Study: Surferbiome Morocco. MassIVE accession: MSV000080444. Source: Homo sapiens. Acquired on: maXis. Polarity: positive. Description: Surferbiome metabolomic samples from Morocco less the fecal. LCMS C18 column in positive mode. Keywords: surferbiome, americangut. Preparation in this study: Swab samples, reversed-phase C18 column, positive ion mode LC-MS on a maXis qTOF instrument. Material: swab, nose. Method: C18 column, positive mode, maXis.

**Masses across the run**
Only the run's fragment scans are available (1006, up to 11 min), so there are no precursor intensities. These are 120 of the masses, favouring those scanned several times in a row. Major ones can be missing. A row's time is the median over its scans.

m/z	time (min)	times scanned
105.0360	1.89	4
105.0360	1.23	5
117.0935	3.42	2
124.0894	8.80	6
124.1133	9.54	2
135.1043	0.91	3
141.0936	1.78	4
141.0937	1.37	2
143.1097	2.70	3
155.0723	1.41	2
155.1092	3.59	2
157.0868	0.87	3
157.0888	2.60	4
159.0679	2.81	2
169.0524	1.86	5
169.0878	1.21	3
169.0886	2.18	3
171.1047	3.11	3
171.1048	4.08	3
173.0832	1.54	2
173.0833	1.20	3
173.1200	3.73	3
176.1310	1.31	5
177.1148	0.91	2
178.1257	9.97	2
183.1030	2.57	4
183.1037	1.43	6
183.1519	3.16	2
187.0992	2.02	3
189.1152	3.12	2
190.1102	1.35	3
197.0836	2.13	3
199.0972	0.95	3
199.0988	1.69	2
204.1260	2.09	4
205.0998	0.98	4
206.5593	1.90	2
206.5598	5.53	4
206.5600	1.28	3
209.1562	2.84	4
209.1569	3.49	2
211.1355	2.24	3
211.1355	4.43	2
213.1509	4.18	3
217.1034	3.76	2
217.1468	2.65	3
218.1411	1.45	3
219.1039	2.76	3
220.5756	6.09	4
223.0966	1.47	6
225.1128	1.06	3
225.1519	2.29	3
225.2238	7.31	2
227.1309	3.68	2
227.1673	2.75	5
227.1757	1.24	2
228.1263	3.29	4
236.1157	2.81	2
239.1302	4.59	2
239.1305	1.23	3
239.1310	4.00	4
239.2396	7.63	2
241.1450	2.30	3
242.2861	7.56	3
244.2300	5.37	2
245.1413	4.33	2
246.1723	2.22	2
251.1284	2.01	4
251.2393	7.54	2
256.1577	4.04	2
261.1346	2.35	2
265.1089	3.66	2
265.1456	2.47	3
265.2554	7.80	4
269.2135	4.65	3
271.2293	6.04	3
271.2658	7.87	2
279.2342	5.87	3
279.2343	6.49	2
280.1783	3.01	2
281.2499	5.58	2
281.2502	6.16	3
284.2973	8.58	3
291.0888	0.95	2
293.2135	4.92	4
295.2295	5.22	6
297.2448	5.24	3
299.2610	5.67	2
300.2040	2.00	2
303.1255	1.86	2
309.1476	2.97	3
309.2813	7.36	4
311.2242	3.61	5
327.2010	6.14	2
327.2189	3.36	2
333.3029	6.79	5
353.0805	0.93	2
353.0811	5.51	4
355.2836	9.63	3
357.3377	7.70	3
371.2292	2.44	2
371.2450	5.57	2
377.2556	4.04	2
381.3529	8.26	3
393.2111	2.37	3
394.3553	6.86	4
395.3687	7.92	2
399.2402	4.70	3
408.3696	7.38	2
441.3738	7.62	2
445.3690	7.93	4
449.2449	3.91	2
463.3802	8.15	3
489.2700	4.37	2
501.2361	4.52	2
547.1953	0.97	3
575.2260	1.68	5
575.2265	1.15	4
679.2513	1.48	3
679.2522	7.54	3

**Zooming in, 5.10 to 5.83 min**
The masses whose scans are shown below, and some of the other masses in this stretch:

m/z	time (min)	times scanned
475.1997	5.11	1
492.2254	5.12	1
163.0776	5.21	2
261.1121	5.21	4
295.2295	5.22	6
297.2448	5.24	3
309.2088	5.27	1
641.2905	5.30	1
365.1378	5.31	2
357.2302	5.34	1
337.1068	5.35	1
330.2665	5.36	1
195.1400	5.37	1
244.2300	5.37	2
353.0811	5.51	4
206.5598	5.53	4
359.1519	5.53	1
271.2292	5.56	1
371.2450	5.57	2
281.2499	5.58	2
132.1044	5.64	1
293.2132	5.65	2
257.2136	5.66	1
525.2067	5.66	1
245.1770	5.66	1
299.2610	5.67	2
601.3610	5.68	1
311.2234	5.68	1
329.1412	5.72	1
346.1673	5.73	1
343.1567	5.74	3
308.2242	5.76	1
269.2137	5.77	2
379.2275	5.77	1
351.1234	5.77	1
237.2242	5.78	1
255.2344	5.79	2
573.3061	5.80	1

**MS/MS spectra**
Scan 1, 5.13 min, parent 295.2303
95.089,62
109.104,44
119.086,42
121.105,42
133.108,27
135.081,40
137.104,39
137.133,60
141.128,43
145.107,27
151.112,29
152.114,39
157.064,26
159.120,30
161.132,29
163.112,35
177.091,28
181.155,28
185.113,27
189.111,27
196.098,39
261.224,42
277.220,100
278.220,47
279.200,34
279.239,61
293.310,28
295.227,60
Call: Ion formula probably C18H31O3+.

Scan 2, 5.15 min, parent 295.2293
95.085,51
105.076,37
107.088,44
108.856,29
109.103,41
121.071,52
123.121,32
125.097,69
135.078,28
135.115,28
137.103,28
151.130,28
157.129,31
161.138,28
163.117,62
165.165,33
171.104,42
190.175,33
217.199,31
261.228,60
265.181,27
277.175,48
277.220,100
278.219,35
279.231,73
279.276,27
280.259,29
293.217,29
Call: The ion is C18H31O3+. Some main peaks are unassigned, so the spectrum may be mixed.

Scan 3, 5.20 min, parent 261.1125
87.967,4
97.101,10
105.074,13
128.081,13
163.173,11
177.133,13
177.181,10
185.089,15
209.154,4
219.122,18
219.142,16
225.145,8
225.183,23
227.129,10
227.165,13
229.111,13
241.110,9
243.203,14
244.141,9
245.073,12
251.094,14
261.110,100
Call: Ion formula probably C13H18NaO4+. This ion alone may not settle the call. Some main peaks are unassigned, so the spectrum may be mixed.

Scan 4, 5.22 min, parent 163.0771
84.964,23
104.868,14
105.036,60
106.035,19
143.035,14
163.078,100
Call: The ion is C10H11O2+. This scan alone may not settle the call.

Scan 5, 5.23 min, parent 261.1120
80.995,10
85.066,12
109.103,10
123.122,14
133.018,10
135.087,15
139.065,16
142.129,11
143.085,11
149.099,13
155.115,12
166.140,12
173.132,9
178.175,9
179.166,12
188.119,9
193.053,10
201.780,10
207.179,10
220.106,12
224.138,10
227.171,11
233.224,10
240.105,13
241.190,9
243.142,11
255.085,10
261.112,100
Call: Ion formula probably C13H18NaO4+. This ion alone may not settle the call.

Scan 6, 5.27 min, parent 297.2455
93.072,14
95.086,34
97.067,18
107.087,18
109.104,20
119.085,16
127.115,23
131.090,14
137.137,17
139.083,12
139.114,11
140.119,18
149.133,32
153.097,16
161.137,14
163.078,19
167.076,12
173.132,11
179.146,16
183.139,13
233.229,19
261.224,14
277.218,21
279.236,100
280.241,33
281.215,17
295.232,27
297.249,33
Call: The ion is C18H33O3+. Estimated probability 0.99.
Peaks:
  281.215 C17H29O3+ loss of CH4
  279.236 C18H31O2+ loss of H2O
  261.224 C18H29O+ loss of 2 H2O
  233.229 C17H29+ loss of CH2O2 + H2O
  183.139 C11H19O2+
  179.146 C12H19O+
  149.133 C11H17+
  139.114 C9H15O+
  119.085 C9H11+
  107.087 C8H11+
  95.086 C7H11+
  93.072 C7H9+

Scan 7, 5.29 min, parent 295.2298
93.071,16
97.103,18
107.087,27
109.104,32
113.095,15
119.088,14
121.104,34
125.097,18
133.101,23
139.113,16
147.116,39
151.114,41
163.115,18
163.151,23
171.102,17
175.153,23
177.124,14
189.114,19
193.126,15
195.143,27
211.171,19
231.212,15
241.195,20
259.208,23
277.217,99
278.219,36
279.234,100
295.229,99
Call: The ion is C18H31O3+. Estimated probability 0.98.
Peaks:
  295.229 C18H31O3+ (precursor)
  277.217 C18H29O2+ loss of H2O
  259.208 C18H27O+ loss of 2 H2O
  241.195 C18H25+ loss of 3 H2O
  231.212 C17H27+ loss of CH2O2 + H2O
  211.171 C13H23O2+ loss of C5H8O
  193.126 C12H17O2+
  171.102 C9H15O3+
  163.151 C12H19+
  163.115 C11H15O+
  151.114 C10H15O+
  139.113 C9H15O+
  133.101 C10H13+
  125.097 C8H13O+
  119.088 C9H11+
  107.087 C8H11+
  97.103 C7H13+
  93.071 C7H9+

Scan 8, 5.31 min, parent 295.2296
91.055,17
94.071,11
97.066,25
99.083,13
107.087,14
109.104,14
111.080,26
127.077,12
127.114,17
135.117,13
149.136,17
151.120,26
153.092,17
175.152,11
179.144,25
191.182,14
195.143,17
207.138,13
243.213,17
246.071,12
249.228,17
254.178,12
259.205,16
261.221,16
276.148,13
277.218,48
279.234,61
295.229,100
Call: The ion is C18H31O3+.

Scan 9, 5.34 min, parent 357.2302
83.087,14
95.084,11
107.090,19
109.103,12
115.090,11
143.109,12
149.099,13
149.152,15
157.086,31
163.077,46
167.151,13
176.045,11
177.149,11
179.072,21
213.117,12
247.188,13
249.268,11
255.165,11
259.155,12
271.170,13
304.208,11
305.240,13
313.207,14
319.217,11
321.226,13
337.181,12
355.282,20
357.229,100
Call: Ion formula probably C19H33O6+. This spectrum alone may not be enough to confirm it.

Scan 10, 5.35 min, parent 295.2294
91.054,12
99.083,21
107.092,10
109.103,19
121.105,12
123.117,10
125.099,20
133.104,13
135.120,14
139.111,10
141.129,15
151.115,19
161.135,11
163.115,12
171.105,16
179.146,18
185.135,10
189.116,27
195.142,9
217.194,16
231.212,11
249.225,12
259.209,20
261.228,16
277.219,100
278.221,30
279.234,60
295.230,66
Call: The ion is C18H31O3+.

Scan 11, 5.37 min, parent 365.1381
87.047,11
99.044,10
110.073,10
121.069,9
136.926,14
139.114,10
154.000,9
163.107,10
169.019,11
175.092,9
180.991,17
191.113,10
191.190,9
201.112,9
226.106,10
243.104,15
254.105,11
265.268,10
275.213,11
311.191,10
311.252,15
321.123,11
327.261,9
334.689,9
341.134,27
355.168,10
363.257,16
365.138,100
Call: The ion is C20H22NaO5+. This ion alone may not settle the call.

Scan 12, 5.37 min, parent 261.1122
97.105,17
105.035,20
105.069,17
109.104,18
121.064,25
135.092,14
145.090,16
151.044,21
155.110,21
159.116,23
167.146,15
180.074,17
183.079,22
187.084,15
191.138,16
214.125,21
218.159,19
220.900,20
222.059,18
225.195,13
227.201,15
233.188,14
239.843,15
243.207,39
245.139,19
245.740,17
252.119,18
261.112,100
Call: Ion formula probably C13H18NaO4+. This ion alone may not settle the call. Some main peaks are unassigned, so the spectrum may be mixed.

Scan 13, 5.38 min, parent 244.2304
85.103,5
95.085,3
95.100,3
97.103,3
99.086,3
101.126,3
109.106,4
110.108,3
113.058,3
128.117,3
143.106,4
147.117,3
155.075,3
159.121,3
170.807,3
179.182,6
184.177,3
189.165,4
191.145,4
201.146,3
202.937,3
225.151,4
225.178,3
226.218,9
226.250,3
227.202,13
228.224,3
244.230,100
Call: Tentatively N-lauroylethanolamine, CCCCCCCCCCCC(=O)NCCO or a related isomer (C14H29NO2, [M+H]+).

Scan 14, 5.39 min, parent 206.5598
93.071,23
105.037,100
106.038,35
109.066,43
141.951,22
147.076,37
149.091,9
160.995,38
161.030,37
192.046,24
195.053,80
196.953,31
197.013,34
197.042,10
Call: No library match. No confident formula.

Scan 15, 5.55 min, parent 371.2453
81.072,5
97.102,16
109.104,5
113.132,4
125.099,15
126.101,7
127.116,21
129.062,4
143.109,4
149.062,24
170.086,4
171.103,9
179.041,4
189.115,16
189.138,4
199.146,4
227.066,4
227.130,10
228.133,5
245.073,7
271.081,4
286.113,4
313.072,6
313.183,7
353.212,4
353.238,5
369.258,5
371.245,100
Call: Ion formula probably C20H35O6+. This ion alone may not settle the call.

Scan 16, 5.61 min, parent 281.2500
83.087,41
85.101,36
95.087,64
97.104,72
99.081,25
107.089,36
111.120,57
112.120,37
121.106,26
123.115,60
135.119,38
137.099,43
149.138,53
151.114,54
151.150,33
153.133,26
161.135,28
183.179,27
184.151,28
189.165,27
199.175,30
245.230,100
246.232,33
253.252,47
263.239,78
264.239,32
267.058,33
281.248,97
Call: The ion is C18H33O2+.

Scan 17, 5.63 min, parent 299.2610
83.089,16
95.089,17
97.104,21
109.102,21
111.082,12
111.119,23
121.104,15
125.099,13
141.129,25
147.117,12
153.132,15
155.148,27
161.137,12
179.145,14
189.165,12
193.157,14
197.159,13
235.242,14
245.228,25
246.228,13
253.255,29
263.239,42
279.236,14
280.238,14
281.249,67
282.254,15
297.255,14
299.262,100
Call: The ion is C18H35O3+. Estimated probability 1.00.
Peaks:
  281.249 C18H33O2+ loss of H2O
  263.239 C18H31O+ loss of 2 H2O
  253.255 C17H33O+ loss of CH2O2
  245.228 C18H29+ loss of 3 H2O
  235.242 C17H31+ loss of CH2O2 + H2O
  147.117 C11H15+
  141.129 C9H17O+
  125.099 C8H13O+
  111.119 C8H15+
  111.082 C7H11O+
  109.102 C8H13+
Ranked candidates for C18H34O3 [M+H]+:
  6% 9-Oxooctadecanoic acid, CCCCCCCCCC(=O)CCCCCCCC(=O)O
  4% FA 18:1+1O, CCCCCCCCC1OC1CCCCCCCC(=O)O
  3% 10-Oxooctadecanoic acid, CCCCCCCCC(=O)CCCCCCCCC(=O)O
  87% not listed

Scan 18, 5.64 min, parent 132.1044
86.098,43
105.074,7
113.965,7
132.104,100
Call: Likely formula C6H13NO2 ([M+H]+, ion C6H14NO2+). Estimated probability 0.98. Likely class: Carboxylic acids and derivatives.
Peaks:
  132.104 C6H14NO2+ (precursor)
  86.098 C5H12N+ loss of CH2O2
Ranked candidates for C6H13NO2 [M+H]+:
  12% Leucine, CC(C)CC(N)C(=O)O
  4% Isoleucine, CCC(C)C(N)C(=O)O
  84% not listed

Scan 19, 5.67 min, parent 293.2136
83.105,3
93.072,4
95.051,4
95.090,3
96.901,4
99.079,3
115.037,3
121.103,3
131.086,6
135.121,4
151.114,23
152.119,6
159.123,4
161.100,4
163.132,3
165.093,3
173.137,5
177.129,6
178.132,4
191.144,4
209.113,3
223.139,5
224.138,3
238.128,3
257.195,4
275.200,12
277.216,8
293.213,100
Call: The ion is C18H29O3+.

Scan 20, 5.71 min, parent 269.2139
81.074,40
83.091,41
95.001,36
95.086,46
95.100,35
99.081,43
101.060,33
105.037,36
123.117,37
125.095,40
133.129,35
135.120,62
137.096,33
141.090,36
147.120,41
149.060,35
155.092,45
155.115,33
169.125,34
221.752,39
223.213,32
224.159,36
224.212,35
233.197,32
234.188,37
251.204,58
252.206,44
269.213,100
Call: Ion formula probably C16H29O3+. Some main peaks are unassigned, so the spectrum may be mixed.

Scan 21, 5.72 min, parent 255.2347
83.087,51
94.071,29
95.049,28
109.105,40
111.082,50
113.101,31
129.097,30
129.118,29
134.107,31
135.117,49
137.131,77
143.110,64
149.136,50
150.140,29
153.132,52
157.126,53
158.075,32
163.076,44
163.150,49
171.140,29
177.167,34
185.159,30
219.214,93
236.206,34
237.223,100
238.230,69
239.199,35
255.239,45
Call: The ion is C16H31O2+. Some main peaks are unassigned, so the spectrum may be mixed.

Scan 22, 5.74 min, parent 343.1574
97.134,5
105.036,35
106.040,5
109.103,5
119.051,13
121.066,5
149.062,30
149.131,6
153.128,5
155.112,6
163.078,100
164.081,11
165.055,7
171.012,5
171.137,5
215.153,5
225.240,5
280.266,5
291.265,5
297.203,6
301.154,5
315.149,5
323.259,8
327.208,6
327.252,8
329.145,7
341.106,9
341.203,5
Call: Tentatively Di(propylene glycol) dibenzoate, CC(COCC(C)OC(=O)c1ccccc1)OC(=O)c1ccccc1 or a related isomer (C20H22O5, [M+H]+). Estimated probability 0.57.
Peaks:
  329.145 C19H21O5+ loss of CH2
  165.055 C9H9O3+
  163.078 C10H11O2+
  153.128 C10H17O+
  149.062 C9H9O2+
  121.066 C8H9O+
  119.051 C8H7O+
  109.103 C8H13+
  105.036 C7H5O+
Ranked candidates for C20H22O5 [M+H]+:
  43% Di(propylene glycol) dibenzoate, CC(COCC(C)OC(=O)c1ccccc1)OC(=O)c1ccccc1
  6% 2-(2-benzoyloxypropoxy)propyl benzoate, CC(COC(=O)c1ccccc1)OCC(C)OC(=O)c1ccccc1
  6% 3-(3-benzoyloxypropoxy)propyl benzoate, O=C(OCCCOCCCOC(=O)c1ccccc1)c1ccccc1
  45% not listed

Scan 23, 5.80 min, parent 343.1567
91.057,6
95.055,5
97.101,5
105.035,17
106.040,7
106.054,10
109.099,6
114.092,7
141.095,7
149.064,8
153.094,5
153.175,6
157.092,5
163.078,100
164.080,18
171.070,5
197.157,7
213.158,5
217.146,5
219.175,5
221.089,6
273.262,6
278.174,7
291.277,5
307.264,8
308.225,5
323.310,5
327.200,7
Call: [M+H]+ of C20H22O5; best candidate, uncertain: Di(propylene glycol) dibenzoate, CC(COCC(C)OC(=O)c1ccccc1)OC(=O)c1ccccc1. Estimated probability 0.54.
Peaks:
  163.078 C10H11O2+
  153.094 C9H13O2+
  105.035 C7H5O+
  97.101 C7H13+
Ranked candidates for C20H22O5 [M+H]+:
  54% Di(propylene glycol) dibenzoate, CC(COCC(C)OC(=O)c1ccccc1)OC(=O)c1ccccc1
  46% not listed

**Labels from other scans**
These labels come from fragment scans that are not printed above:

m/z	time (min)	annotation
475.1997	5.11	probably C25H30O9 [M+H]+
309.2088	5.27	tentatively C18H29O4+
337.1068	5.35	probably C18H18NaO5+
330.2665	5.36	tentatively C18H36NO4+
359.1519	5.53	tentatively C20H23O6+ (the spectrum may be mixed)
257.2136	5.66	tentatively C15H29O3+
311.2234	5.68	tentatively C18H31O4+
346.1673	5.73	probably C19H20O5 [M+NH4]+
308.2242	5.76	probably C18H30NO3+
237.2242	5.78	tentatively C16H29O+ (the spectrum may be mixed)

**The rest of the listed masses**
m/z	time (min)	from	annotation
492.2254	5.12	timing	probably [M+NH4]+ of the molecule that gives 475.1997 (C25H30O9)
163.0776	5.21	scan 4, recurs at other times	probably C10H11O2+ (perhaps background, or a peak's tail)
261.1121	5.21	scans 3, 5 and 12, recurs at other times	tentatively C13H18NaO4+ (the spectrum may be mixed) (perhaps background, or a peak's tail)
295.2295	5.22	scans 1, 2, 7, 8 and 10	tentatively C18H31O3+
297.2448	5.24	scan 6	C18H33O3+
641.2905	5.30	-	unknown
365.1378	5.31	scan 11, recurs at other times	probably C20H22NaO5+ (perhaps background, or a peak's tail)
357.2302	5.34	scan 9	tentatively C19H33O6+
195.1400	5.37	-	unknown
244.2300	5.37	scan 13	tentatively N-lauroylethanolamine or an isomer, C14H29NO2 [M+H]+
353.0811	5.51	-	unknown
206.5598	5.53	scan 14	unknown
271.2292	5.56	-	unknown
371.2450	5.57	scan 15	tentatively C20H35O6+
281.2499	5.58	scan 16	probably C18H33O2+
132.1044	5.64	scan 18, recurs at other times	probably C6H13NO2 [M+H]+ (perhaps background, or a peak's tail)
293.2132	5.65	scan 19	probably C18H29O3+
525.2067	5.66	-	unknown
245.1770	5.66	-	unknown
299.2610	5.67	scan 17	C18H35O3+
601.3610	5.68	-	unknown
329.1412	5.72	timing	probably [M+H]+ of the molecule that gives 346.1673 (C19H20O5)
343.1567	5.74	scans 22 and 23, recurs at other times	tentatively Di(propylene glycol) dibenzoate or an isomer, C20H22O5 [M+H]+, usually a lab contaminant (perhaps background, or a peak's tail)
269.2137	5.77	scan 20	tentatively C16H29O3+ (the spectrum may be mixed)
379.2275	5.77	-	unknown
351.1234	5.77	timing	probably [M+Na]+ of the molecule that gives 346.1673 (C19H20O5)
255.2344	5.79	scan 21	probably C16H31O2+ (the spectrum may be mixed)
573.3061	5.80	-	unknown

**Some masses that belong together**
- At 5.11 min, 2 masses probably come from one molecule, C25H30O9: 475.1997 [M+H]+ and 492.2254 [M+NH4]+.
- At 5.73 min, 3 masses probably come from one molecule, C19H20O5: 346.1673 [M+NH4]+, 329.1412 [M+H]+ and 351.1234 [M+Na]+.